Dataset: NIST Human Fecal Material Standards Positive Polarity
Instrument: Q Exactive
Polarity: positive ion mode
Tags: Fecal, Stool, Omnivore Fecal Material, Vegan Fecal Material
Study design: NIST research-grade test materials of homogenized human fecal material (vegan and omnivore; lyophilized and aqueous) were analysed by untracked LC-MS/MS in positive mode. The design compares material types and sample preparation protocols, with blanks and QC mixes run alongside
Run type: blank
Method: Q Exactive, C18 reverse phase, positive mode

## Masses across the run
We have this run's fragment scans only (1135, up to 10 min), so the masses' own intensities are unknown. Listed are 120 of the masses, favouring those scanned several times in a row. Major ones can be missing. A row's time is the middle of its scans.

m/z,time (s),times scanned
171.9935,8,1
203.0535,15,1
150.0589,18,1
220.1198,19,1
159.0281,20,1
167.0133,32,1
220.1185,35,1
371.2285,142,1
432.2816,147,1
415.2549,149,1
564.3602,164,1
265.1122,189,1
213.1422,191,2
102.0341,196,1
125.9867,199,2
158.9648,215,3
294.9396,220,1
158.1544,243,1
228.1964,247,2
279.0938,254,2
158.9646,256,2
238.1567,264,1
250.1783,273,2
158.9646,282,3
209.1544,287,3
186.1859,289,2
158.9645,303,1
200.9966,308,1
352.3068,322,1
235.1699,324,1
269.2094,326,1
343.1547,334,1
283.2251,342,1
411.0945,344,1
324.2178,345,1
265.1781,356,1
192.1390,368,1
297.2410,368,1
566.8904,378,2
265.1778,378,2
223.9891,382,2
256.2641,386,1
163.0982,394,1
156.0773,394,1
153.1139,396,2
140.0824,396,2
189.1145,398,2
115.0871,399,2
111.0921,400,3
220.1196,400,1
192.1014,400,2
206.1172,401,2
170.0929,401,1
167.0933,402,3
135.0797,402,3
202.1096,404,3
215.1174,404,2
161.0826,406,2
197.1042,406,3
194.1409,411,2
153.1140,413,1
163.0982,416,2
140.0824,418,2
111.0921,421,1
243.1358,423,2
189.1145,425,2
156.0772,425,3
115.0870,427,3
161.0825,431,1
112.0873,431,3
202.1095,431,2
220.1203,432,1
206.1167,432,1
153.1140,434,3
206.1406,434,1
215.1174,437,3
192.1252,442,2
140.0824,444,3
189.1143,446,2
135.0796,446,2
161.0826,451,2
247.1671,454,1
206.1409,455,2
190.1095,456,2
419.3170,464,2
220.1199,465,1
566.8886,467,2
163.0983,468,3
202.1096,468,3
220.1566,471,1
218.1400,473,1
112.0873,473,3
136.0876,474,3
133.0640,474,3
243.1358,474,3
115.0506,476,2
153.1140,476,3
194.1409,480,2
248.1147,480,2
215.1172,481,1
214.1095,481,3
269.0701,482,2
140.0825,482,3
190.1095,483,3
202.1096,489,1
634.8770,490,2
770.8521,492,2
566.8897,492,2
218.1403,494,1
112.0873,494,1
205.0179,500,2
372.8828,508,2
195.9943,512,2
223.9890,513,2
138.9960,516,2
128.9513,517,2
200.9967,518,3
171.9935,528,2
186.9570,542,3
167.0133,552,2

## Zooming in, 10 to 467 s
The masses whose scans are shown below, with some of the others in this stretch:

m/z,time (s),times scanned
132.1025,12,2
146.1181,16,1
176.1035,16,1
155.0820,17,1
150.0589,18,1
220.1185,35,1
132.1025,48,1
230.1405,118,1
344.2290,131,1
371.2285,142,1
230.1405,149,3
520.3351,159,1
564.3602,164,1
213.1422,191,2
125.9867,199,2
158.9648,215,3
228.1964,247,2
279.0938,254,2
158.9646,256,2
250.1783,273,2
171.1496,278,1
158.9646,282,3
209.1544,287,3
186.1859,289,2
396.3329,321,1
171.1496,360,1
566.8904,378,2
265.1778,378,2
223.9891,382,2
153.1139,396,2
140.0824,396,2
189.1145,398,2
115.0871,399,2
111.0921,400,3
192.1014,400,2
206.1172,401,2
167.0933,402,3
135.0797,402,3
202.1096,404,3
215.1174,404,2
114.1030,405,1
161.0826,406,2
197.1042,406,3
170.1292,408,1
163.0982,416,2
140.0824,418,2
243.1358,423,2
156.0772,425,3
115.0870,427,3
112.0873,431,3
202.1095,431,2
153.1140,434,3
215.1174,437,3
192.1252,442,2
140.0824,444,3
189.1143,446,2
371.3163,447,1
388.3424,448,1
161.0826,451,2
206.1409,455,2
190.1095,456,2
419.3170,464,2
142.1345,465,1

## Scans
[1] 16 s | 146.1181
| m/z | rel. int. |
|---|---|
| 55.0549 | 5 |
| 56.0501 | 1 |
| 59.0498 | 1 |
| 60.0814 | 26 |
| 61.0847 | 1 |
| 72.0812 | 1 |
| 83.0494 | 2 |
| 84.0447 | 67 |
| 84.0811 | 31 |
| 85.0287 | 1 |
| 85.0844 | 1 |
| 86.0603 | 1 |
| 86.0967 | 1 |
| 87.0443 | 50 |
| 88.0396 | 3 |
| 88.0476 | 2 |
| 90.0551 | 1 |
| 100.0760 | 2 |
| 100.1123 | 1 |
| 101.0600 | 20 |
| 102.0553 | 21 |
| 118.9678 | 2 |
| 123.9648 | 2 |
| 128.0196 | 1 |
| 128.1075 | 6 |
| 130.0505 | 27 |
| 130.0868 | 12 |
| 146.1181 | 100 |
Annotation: The ion is C7H16NO2+. Confidence 1.00.
Assigned peaks: 146.1181 = precursor; 130.0868 = C6H12NO2+; 128.1075 = C7H14NO+; 102.0553 = C4H8NO2+; 101.0600 = C5H9O2+; 88.0396 = C3H6NO2+; 87.0443 = C4H7O2+; 84.0811 = C5H10N+; 84.0447 = C4H6NO+; 60.0814 = C3H10N+; 55.0549 = C4H7+

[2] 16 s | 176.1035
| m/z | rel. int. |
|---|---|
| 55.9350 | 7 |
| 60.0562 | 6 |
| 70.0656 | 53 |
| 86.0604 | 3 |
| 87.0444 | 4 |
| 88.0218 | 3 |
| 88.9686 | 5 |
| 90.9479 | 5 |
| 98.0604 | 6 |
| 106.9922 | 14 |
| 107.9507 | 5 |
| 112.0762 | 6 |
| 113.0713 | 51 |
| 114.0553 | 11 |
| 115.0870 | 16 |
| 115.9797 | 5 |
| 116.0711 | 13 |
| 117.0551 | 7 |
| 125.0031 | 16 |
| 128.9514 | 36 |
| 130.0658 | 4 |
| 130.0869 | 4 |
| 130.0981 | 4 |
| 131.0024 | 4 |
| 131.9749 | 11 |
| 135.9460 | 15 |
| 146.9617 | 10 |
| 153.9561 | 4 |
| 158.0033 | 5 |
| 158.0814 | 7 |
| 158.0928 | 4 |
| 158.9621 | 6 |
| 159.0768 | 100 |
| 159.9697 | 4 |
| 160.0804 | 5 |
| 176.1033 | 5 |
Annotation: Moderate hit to Citrulline, C(=O)(O)C(N)CCCNC(N)=O; C6H13N3O3 as [M+H]+. The formula is firmer than the structure. (Carboxylic acids and derivatives).
Assigned peaks: 176.1033 = precursor; 159.0768 = C6H11N2O3+; 116.0711 = C5H10NO2+; 115.0870 = C5H11N2O+; 114.0553 = C5H8NO2+; 113.0713 = C5H9N2O+; 70.0656 = C4H8N+

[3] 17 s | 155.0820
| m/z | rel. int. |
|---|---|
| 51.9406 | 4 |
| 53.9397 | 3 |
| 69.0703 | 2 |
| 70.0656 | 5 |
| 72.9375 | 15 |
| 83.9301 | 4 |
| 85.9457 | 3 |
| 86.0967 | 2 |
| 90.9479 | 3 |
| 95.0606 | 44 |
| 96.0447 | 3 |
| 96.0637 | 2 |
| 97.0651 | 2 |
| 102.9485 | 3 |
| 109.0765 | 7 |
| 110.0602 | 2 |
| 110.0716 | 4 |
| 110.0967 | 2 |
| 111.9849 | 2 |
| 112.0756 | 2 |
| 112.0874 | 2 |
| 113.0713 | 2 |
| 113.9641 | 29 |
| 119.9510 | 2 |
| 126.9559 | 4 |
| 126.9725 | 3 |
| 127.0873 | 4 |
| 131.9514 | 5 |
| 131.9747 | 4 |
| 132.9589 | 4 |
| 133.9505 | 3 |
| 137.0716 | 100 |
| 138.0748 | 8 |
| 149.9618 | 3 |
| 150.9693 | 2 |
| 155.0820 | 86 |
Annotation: Ion C7H11N2O2+, likely [M+H]+ of C7H10N2O2; structure open. Confidence 0.97.
Assigned peaks: 155.0820 = precursor; 137.0716 = C7H9N2O+; 109.0765 = C6H9N2+; 95.0606 = C5H7N2+; 70.0656 = C4H8N+

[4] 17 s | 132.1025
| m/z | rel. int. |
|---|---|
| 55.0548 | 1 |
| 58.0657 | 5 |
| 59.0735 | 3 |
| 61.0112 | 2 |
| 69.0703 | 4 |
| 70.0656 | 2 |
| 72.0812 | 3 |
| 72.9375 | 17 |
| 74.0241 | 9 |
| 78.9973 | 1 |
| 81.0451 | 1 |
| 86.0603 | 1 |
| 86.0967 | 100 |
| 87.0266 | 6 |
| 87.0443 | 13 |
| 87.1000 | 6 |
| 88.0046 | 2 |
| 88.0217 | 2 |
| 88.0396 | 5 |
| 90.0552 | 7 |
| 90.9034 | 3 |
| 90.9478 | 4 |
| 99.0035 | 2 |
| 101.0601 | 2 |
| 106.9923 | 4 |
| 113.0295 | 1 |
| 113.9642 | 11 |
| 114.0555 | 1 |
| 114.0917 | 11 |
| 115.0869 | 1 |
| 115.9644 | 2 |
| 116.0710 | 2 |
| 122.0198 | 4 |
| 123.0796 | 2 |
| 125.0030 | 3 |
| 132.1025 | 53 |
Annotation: Ion C6H14NO2+, likely [M+H]+ of C6H13NO2; structure open. Confidence 0.96. Likely class: Carboxylic acids and derivatives.
Assigned peaks: 132.1025 = precursor; 114.0917 = C6H12NO+; 90.0552 = C3H8NO2+; 88.0396 = C3H6NO2+; 87.0443 = C4H7O2+; 86.0967 = C5H12N+; 74.0241 = C2H4NO2+; 58.0657 = C3H8N+
Ranked candidates for C6H13NO2 [M+H]+: Leucine, CC(C)CC(N)C(=O)O 0.16; Isoleucine, CCC(C)C(N)C(=O)O 0.12; Norleucine, CCCCC(N)C(=O)O 0.05; something else 0.67

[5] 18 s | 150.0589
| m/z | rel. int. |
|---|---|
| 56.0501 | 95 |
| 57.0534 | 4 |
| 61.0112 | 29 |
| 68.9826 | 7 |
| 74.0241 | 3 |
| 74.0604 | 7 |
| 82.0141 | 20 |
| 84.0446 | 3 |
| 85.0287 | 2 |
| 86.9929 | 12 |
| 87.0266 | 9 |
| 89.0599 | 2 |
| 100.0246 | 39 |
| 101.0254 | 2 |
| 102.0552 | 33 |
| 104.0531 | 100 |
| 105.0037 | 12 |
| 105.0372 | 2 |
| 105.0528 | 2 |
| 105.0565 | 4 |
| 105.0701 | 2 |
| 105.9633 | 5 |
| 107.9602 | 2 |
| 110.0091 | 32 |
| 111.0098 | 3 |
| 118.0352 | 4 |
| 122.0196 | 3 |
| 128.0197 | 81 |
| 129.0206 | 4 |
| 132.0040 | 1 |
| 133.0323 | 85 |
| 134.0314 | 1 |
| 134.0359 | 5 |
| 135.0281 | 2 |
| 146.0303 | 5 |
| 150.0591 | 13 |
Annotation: Best structure, with high confidence: Methionine, CSCCC(N)C(=O)O (C5H11NO2S, [M+H]+). Confidence 0.92. Likely class: Carboxylic acids and derivatives.
Assigned peaks: 150.0591 = precursor; 133.0323 = C5H9O2S+; 104.0531 = C4H10NS+; 102.0552 = C4H8NO2+; 87.0266 = C4H7S+; 74.0604 = C3H8NO+; 61.0112 = C2H5S+; 56.0501 = C3H6N+
Ranked candidates for C5H11NO2S [M+H]+: Methionine, CSCCC(N)C(=O)O 0.92; something else 0.08

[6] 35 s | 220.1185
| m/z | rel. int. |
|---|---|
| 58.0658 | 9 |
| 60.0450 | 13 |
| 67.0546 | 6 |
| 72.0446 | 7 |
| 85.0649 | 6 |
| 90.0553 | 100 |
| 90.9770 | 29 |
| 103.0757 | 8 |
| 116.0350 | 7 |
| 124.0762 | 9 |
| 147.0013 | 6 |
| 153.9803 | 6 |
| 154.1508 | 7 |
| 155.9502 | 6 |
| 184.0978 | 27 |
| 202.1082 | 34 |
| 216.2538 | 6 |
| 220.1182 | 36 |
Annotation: [M+H]+ of C9H17NO5. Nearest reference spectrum pantothenic acid, CC(C)(CO)C(O)C(=O)NCCC(=O)O; the fit is partial, so an isomer is as likely.
Assigned peaks: 220.1182 = precursor; 202.1082 = C9H16NO4+; 184.0978 = C9H14NO3+; 124.0762 = C7H10NO+; 116.0350 = C4H6NO3+; 103.0757 = C5H11O2+; 90.0553 = C3H8NO2+; 72.0446 = C3H6NO+

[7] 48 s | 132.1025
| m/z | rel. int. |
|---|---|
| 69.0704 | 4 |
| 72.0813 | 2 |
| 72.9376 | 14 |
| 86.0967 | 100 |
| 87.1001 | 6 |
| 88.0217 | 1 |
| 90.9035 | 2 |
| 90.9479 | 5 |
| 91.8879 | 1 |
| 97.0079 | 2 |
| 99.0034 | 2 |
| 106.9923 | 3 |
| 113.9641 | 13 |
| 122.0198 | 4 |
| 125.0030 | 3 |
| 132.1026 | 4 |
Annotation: Ion C6H14NO2+, likely [M+H]+ of C6H13NO2; structure open. Confidence 0.99. Likely class: Carboxylic acids and derivatives.
Assigned peaks: 132.1026 = precursor; 86.0967 = C5H12N+
Ranked candidates for C6H13NO2 [M+H]+: Leucine, CC(C)CC(N)C(=O)O 0.17; Isoleucine, CCC(C)C(N)C(=O)O 0.12; Norleucine, CCCCC(N)C(=O)O 0.05; something else 0.66

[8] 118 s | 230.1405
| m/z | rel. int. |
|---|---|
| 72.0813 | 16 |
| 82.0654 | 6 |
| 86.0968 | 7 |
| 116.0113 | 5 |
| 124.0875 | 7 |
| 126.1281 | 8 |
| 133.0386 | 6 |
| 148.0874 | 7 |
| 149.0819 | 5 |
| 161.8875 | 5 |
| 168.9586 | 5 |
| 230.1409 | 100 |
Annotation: The ion is C12H16N5+. Confidence 0.97.
Assigned peaks: 230.1409 = precursor; 149.0819 = C7H9N4+; 148.0874 = C8H10N3+; 133.0386 = C5H3N5+•; 124.0875 = C6H10N3+; 86.0968 = C5H12N+; 82.0654 = C5H8N+; 72.0813 = C4H10N+

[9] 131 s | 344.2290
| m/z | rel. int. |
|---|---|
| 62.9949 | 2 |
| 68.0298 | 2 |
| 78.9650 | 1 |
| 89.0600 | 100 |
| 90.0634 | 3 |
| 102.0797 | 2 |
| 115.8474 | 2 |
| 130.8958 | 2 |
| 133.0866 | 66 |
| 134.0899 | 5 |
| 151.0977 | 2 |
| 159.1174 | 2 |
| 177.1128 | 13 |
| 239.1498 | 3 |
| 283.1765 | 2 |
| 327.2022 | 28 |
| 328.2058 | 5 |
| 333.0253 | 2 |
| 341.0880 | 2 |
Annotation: Best structure, with high confidence: heptaethylene glycol, OCCOCCOCCOCCOCCOCCOCCO (C14H30O8, [M+NH4]+). Confidence 0.96.
Assigned peaks: 327.2022 = C14H31O8+; 177.1128 = C8H17O4+ (*CCOCCOCCOCCO); 133.0866 = C6H13O3+ (*CCOCCOCCO); 89.0600 = C4H9O2+ (*CCOCCO)
Ranked candidates for C14H30O8 [M+NH4]+: heptaethylene glycol, OCCOCCOCCOCCOCCOCCOCCO 0.96; something else 0.04

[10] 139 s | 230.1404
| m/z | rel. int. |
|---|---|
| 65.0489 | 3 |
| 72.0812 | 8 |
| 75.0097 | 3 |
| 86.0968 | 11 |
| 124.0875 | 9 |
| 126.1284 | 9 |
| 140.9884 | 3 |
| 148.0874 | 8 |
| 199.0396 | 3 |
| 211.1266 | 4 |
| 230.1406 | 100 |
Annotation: The ion is C12H16N5+. Confidence 0.97.
Assigned peaks: 230.1406 = precursor; 148.0874 = C8H10N3+; 124.0875 = C6H10N3+; 86.0968 = C5H12N+; 72.0812 = C4H10N+

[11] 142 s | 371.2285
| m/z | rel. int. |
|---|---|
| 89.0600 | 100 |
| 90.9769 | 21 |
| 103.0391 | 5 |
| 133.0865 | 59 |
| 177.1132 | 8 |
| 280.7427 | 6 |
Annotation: Best structure, with high confidence: Octaethylene glycol, OCCOCCOCCOCCOCCOCCOCCOCCO (C16H34O9, [M+H]+). Confidence 0.90. Likely class: Organooxygen compounds.
Assigned peaks: 177.1132 = C8H17O4+ (*CCOCCOCCOCCO); 133.0865 = C6H13O3+ (*CCOCCOCCO); 103.0391 = C4H7O3+; 89.0600 = C4H9O2+ (*CCOCCO)
Ranked candidates for C16H34O9 [M+H]+: Octaethylene glycol, OCCOCCOCCOCCOCCOCCOCCOCCO 0.90; something else 0.10

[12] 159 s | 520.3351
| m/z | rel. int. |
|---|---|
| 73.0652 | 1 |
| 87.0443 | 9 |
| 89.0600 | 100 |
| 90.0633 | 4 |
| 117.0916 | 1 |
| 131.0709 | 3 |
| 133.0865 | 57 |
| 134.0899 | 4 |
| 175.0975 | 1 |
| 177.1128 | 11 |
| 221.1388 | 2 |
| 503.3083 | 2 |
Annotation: C22H46O12, seen as [M+NH4]+. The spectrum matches undecaethylene glycol, OCCOCCOCCOCCOCCOCCOCCOCCOCCOCCOCCO (MSI level 2).
Assigned peaks: 503.3083 = C22H47O12+; 221.1388 = C10H21O5+ (*CCOCCOCCOCCOCCO); 177.1128 = C8H17O4+ (*CCOCCOCCOCCO); 175.0975 = C8H15O4+; 133.0865 = C6H13O3+ (*CCOCCOCCO); 131.0709 = C6H11O3+; 89.0600 = C4H9O2+ (*CCOCCO); 87.0443 = C4H7O2+; 73.0652 = C4H9O+

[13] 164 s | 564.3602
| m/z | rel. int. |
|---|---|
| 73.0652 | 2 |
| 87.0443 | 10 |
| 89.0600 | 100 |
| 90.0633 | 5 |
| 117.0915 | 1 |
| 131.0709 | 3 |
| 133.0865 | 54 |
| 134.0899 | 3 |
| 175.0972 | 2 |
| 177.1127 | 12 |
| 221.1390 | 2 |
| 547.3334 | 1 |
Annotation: Neutral formula C24H50O13 ([M+NH4]+); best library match dodecaethylene glycol, SMILES OCCOCCOCCOCCOCCOCCOCCOCCOCCOCCOCCOCCO. Compound class: Organic oxygen compounds > Organooxygen compounds.
Assigned peaks: 547.3334 = C24H51O13+; 221.1390 = C10H21O5+ (*CCOCCOCCOCCOCCO); 177.1127 = C8H17O4+ (*CCOCCOCCOCCO); 175.0972 = C8H15O4+; 133.0865 = C6H13O3+ (*CCOCCOCCO); 131.0709 = C6H11O3+; 117.0915 = C6H13O2+; 89.0600 = C4H9O2+ (*CCOCCO); 87.0443 = C4H7O2+; 73.0652 = C4H9O+

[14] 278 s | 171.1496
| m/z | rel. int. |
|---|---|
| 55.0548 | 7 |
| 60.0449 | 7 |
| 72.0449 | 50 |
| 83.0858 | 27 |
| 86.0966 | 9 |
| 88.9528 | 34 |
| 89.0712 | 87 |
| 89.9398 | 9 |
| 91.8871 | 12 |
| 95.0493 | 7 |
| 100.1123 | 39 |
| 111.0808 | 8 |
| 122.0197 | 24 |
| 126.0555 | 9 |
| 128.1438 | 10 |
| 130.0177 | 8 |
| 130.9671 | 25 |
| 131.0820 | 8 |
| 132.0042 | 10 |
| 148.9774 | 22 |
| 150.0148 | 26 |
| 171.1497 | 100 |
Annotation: Ion C9H19N2O+, likely [M+H]+ of C9H18N2O; structure open. Confidence 0.98.
Assigned peaks: 171.1497 = precursor; 128.1438 = C8H18N+; 111.0808 = C7H11O+; 100.1123 = C6H14N+; 89.0712 = C3H9N2O+; 86.0966 = C5H12N+; 83.0858 = C6H11+; 72.0449 = C3H6NO+; 60.0449 = C2H6NO+; 55.0548 = C4H7+

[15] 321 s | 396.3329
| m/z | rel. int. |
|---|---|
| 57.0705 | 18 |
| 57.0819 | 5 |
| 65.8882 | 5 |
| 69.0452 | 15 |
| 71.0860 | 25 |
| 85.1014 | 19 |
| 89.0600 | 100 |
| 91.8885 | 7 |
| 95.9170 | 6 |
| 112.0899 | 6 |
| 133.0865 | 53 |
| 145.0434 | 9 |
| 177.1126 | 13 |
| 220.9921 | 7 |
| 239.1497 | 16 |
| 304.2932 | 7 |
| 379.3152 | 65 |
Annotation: Ion C20H46NO6+, likely [M+NH4]+ of C20H42O6; structure open. Confidence 0.94. Likely class: Organooxygen compounds.
Assigned peaks: 239.1497 = C10H23O6+; 177.1126 = C8H17O4+; 133.0865 = C6H13O3+; 89.0600 = C4H9O2+; 85.1014 = C6H13+; 71.0860 = C5H11+; 57.0705 = C4H9+
Ranked candidates for C20H42O6 [M+NH4]+: 2-[2-[2-[2-(2-decoxyethoxy)ethoxy]ethoxy]ethoxy]ethanol, CCCCCCCCCCOCCOCCOCCOCCOCCO 0.45; CCCCCCC(C)CCOCCOCCOCCOCCOCCO 0.07; CCC(C)CCCCCCOCCOCCOCCOCCOCCO 0.06; CC(C)CCCC(C)CCOCCOCCOCCOCCOCCO 0.05; CC(C)CCCCCCCOCCOCCOCCOCCOCCO 0.03; something else 0.34

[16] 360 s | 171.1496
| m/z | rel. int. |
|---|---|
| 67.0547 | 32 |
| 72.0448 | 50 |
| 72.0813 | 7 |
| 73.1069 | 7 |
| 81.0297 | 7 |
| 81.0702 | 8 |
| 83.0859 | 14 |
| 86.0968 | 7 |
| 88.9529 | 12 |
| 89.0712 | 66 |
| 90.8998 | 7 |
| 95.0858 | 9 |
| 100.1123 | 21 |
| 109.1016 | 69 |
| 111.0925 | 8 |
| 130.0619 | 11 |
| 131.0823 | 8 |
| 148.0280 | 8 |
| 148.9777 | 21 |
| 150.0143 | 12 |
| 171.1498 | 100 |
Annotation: Ion C9H19N2O+, likely [M+H]+ of C9H18N2O; structure open. Confidence 0.98.
Assigned peaks: 171.1498 = precursor; 111.0925 = C6H11N2+; 109.1016 = C8H13+; 100.1123 = C6H14N+; 95.0858 = C7H11+; 89.0712 = C3H9N2O+; 86.0968 = C5H12N+; 83.0859 = C6H11+; 81.0702 = C6H9+; 72.0813 = C4H10N+; 72.0448 = C3H6NO+; 67.0547 = C5H7+

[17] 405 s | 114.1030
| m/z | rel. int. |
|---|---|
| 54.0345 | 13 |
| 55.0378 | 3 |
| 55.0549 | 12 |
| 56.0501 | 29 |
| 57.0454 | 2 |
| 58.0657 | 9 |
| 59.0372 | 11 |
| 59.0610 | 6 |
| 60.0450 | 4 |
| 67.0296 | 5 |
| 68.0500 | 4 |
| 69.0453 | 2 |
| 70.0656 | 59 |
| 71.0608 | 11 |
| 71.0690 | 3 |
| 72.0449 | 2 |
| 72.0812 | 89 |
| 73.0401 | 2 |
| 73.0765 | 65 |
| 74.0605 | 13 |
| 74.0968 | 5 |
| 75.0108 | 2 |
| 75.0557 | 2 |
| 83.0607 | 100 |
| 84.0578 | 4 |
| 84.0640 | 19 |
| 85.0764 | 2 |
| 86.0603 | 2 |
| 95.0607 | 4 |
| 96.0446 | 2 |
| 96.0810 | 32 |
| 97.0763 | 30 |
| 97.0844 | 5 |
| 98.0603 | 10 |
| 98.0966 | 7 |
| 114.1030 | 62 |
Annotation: The ion is C5H12N3+. Confidence 1.00.
Assigned peaks: 114.1030 = precursor; 97.0763 = C5H9N2+; 83.0607 = C4H7N2+; 74.0968 = C4H12N+; 73.0765 = C3H9N2+; 72.0812 = C4H10N+; 71.0608 = C3H7N2+; 70.0656 = C4H8N+; 59.0610 = C2H7N2+; 58.0657 = C3H8N+; 56.0501 = C3H6N+; 55.0549 = C4H7+; 54.0345 = C3H4N+

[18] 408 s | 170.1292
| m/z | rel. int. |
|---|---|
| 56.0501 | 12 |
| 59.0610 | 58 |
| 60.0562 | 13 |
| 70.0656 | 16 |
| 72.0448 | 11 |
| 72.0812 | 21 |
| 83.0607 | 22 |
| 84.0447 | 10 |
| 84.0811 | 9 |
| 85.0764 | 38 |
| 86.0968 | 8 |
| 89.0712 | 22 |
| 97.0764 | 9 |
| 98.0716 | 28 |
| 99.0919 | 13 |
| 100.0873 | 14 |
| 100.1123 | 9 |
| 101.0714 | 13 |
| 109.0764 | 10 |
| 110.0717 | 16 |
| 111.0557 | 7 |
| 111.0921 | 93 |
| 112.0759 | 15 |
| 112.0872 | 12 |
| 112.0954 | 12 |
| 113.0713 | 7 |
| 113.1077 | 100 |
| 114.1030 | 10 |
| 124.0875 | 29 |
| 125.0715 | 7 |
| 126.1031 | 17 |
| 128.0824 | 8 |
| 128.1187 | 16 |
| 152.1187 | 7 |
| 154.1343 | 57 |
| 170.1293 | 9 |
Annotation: The ion is C8H16N3O+. Confidence 0.95.
Assigned peaks: 170.1293 = precursor; 152.1187 = C8H14N3+; 128.1187 = C6H14N3+; 128.0824 = C5H10N3O+; 126.1031 = C6H12N3+; 125.0715 = C6H9N2O+; 124.0875 = C6H10N3+; 114.1030 = C5H12N3+; 113.1077 = C6H13N2+; 113.0713 = C5H9N2O+; 112.0872 = C5H10N3+; 112.0759 = C6H10NO+; 111.0921 = C6H11N2+; 111.0557 = C5H7N2O+; 110.0717 = C5H8N3+; 109.0764 = C6H9N2+; 101.0714 = C4H9N2O+; 100.1123 = C6H14N+; 100.0873 = C4H10N3+; 99.0919 = C5H11N2+; 98.0716 = C4H8N3+; 97.0764 = C5H9N2+; 89.0712 = C3H9N2O+; 86.0968 = C5H12N+; 85.0764 = C4H9N2+; 84.0811 = C5H10N+; 84.0447 = C4H6NO+; 83.0607 = C4H7N2+; 72.0812 = C4H10N+; 72.0448 = C3H6NO+; 70.0656 = C4H8N+; 59.0610 = C2H7N2+; 56.0501 = C3H6N+

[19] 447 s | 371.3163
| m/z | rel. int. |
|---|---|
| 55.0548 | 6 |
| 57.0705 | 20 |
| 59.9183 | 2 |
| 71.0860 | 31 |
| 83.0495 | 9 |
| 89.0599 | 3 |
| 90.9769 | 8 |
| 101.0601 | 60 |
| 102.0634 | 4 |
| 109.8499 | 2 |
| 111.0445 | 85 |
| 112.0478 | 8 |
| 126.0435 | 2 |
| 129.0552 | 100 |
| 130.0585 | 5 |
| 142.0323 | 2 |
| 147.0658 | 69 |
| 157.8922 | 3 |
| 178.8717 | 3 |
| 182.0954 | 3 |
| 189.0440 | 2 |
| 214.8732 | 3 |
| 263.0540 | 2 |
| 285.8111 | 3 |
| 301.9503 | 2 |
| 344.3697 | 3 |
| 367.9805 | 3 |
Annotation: Neutral formula C22H42O4 ([M+H]+); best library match Di(2-ethylhexyl) adipate, SMILES C(CCCC(=O)OCC(CC)CCCC)C(=O)OCC(CC)CCCC.
Assigned peaks: 147.0658 = C6H11O4+; 129.0552 = C6H9O3+; 111.0445 = C6H7O2+; 101.0601 = C5H9O2+; 83.0495 = C5H7O+; 71.0860 = C5H11+; 57.0705 = C4H9+ (*CCCC); 55.0548 = C4H7+

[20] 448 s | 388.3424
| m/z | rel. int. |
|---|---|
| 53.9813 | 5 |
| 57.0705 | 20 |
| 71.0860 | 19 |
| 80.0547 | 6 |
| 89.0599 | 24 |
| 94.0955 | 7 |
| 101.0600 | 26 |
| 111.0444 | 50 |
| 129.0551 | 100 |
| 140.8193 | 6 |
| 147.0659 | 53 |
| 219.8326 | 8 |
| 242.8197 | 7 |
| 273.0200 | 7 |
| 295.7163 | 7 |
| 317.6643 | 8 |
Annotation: Elutes with scan 19, and the two masses fit one molecule, C22H42O4, as [M+H]+ there and [M+NH4]+ here. Best structure, with high confidence: Di(2-ethylhexyl) adipate, CCCCC(CC)COC(=O)CCCCC(=O)OCC(CC)CCCC (C22H42O4, [M+NH4]+). Confidence 0.91. Likely class: Fatty Acyls.
Assigned peaks: 147.0659 = C6H11O4+; 129.0551 = C6H9O3+; 111.0444 = C6H7O2+; 101.0600 = C5H9O2+; 71.0860 = C5H11+; 57.0705 = C4H9+ (*CCCC)
Ranked candidates for C22H42O4 [M+NH4]+: Di(2-ethylhexyl) adipate, CCCCC(CC)COC(=O)CCCCC(=O)OCC(CC)CCCC 0.91; something else 0.09

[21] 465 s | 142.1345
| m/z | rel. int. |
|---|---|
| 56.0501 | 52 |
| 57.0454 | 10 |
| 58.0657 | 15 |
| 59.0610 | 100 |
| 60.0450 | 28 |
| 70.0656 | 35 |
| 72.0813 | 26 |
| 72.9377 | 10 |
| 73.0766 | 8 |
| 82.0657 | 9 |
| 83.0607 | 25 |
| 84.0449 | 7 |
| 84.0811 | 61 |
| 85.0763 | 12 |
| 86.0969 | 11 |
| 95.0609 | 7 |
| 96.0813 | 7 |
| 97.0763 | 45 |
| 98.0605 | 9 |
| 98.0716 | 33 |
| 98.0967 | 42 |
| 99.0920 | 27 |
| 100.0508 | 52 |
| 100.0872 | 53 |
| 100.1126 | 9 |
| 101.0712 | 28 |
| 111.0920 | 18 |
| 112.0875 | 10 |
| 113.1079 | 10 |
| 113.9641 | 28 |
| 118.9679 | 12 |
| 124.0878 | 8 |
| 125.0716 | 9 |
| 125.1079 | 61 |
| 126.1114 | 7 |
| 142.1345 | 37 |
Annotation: The ion is C7H16N3+. Confidence 0.96.
Assigned peaks: 142.1345 = precursor; 125.1079 = C7H13N2+; 113.1079 = C6H13N2+; 112.0875 = C5H10N3+; 111.0920 = C6H11N2+; 100.1126 = C6H14N+; 100.0872 = C4H10N3+; 99.0920 = C5H11N2+; 98.0967 = C6H12N+; 98.0716 = C4H8N3+; 97.0763 = C5H9N2+; 96.0813 = C6H10N+; 86.0969 = C5H12N+; 85.0763 = C4H9N2+; 84.0811 = C5H10N+; 83.0607 = C4H7N2+; 82.0657 = C5H8N+; 73.0766 = C3H9N2+; 72.0813 = C4H10N+; 70.0656 = C4H8N+; 59.0610 = C2H7N2+; 58.0657 = C3H8N+; 57.0454 = C2H5N2+; 56.0501 = C3H6N+

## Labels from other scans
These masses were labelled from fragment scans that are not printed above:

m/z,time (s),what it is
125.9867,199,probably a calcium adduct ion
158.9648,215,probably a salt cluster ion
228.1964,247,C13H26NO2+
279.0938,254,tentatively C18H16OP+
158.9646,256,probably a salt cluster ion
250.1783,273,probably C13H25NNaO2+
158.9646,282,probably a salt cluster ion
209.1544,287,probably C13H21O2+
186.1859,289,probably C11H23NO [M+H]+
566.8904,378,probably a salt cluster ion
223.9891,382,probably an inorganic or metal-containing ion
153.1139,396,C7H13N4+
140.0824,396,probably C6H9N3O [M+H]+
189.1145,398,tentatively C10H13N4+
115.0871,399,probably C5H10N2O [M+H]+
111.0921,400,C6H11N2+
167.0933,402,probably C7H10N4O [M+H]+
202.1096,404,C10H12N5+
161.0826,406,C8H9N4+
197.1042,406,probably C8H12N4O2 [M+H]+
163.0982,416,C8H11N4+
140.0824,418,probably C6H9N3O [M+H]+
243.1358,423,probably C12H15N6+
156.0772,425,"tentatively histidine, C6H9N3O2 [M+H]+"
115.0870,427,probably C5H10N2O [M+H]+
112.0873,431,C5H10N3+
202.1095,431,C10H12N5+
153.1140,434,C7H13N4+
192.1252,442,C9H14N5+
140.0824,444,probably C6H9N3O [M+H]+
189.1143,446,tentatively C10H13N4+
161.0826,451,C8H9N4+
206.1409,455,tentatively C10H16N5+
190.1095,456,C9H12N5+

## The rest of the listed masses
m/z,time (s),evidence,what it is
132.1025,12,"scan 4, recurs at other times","probably C6H13NO2 [M+H]+ (perhaps background, or a peak's tail)"
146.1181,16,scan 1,C7H16NO2+
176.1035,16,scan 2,"tentatively Citrulline or an isomer, C6H13N3O3 [M+H]+"
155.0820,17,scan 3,probably C7H10N2O2 [M+H]+
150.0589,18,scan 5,"Methionine, C5H11NO2S [M+H]+"
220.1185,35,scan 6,"tentatively pantothenic acid or an isomer, C9H17NO5 [M+H]+"
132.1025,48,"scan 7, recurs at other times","probably C6H13NO2 [M+H]+ (perhaps background, or a peak's tail)"
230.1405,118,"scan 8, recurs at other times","C12H16N5+ (perhaps background, or a peak's tail)"
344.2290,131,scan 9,"heptaethylene glycol, C14H30O8 [M+NH4]+, usually a lab contaminant"
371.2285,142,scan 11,"Octaethylene glycol, C16H34O9 [M+H]+, usually a lab contaminant"
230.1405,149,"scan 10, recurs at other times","C12H16N5+ (perhaps background, or a peak's tail)"
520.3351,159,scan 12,"putatively undecaethylene glycol, C22H46O12 [M+NH4]+, usually a lab contaminant"
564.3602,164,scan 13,"putatively dodecaethylene glycol, C24H50O13 [M+NH4]+, usually a lab contaminant"
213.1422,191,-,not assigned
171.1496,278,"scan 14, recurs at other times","probably C9H18N2O [M+H]+ (perhaps background, or a peak's tail)"
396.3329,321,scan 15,probably C20H42O6 [M+NH4]+
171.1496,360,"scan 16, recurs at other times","probably C9H18N2O [M+H]+ (perhaps background, or a peak's tail)"
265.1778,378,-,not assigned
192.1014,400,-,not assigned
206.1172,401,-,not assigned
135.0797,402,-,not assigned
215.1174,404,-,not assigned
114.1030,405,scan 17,C5H12N3+
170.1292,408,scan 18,C8H16N3O+
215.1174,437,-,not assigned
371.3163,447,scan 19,"putatively Di(2-ethylhexyl) adipate, C22H42O4 [M+H]+, usually a lab contaminant"
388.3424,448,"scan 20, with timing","probably [M+NH4]+ of the molecule that gives 371.3163 (putatively Di(2-ethylhexyl) adipate), usually a lab contaminant"
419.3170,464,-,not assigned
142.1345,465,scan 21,C7H16N3+

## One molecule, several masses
- At 447 s, 2 masses probably come from one molecule, putatively Di(2-ethylhexyl) adipate (C22H42O4), usually a lab contaminant: 371.3163 [M+H]+ and 388.3424 [M+NH4]+.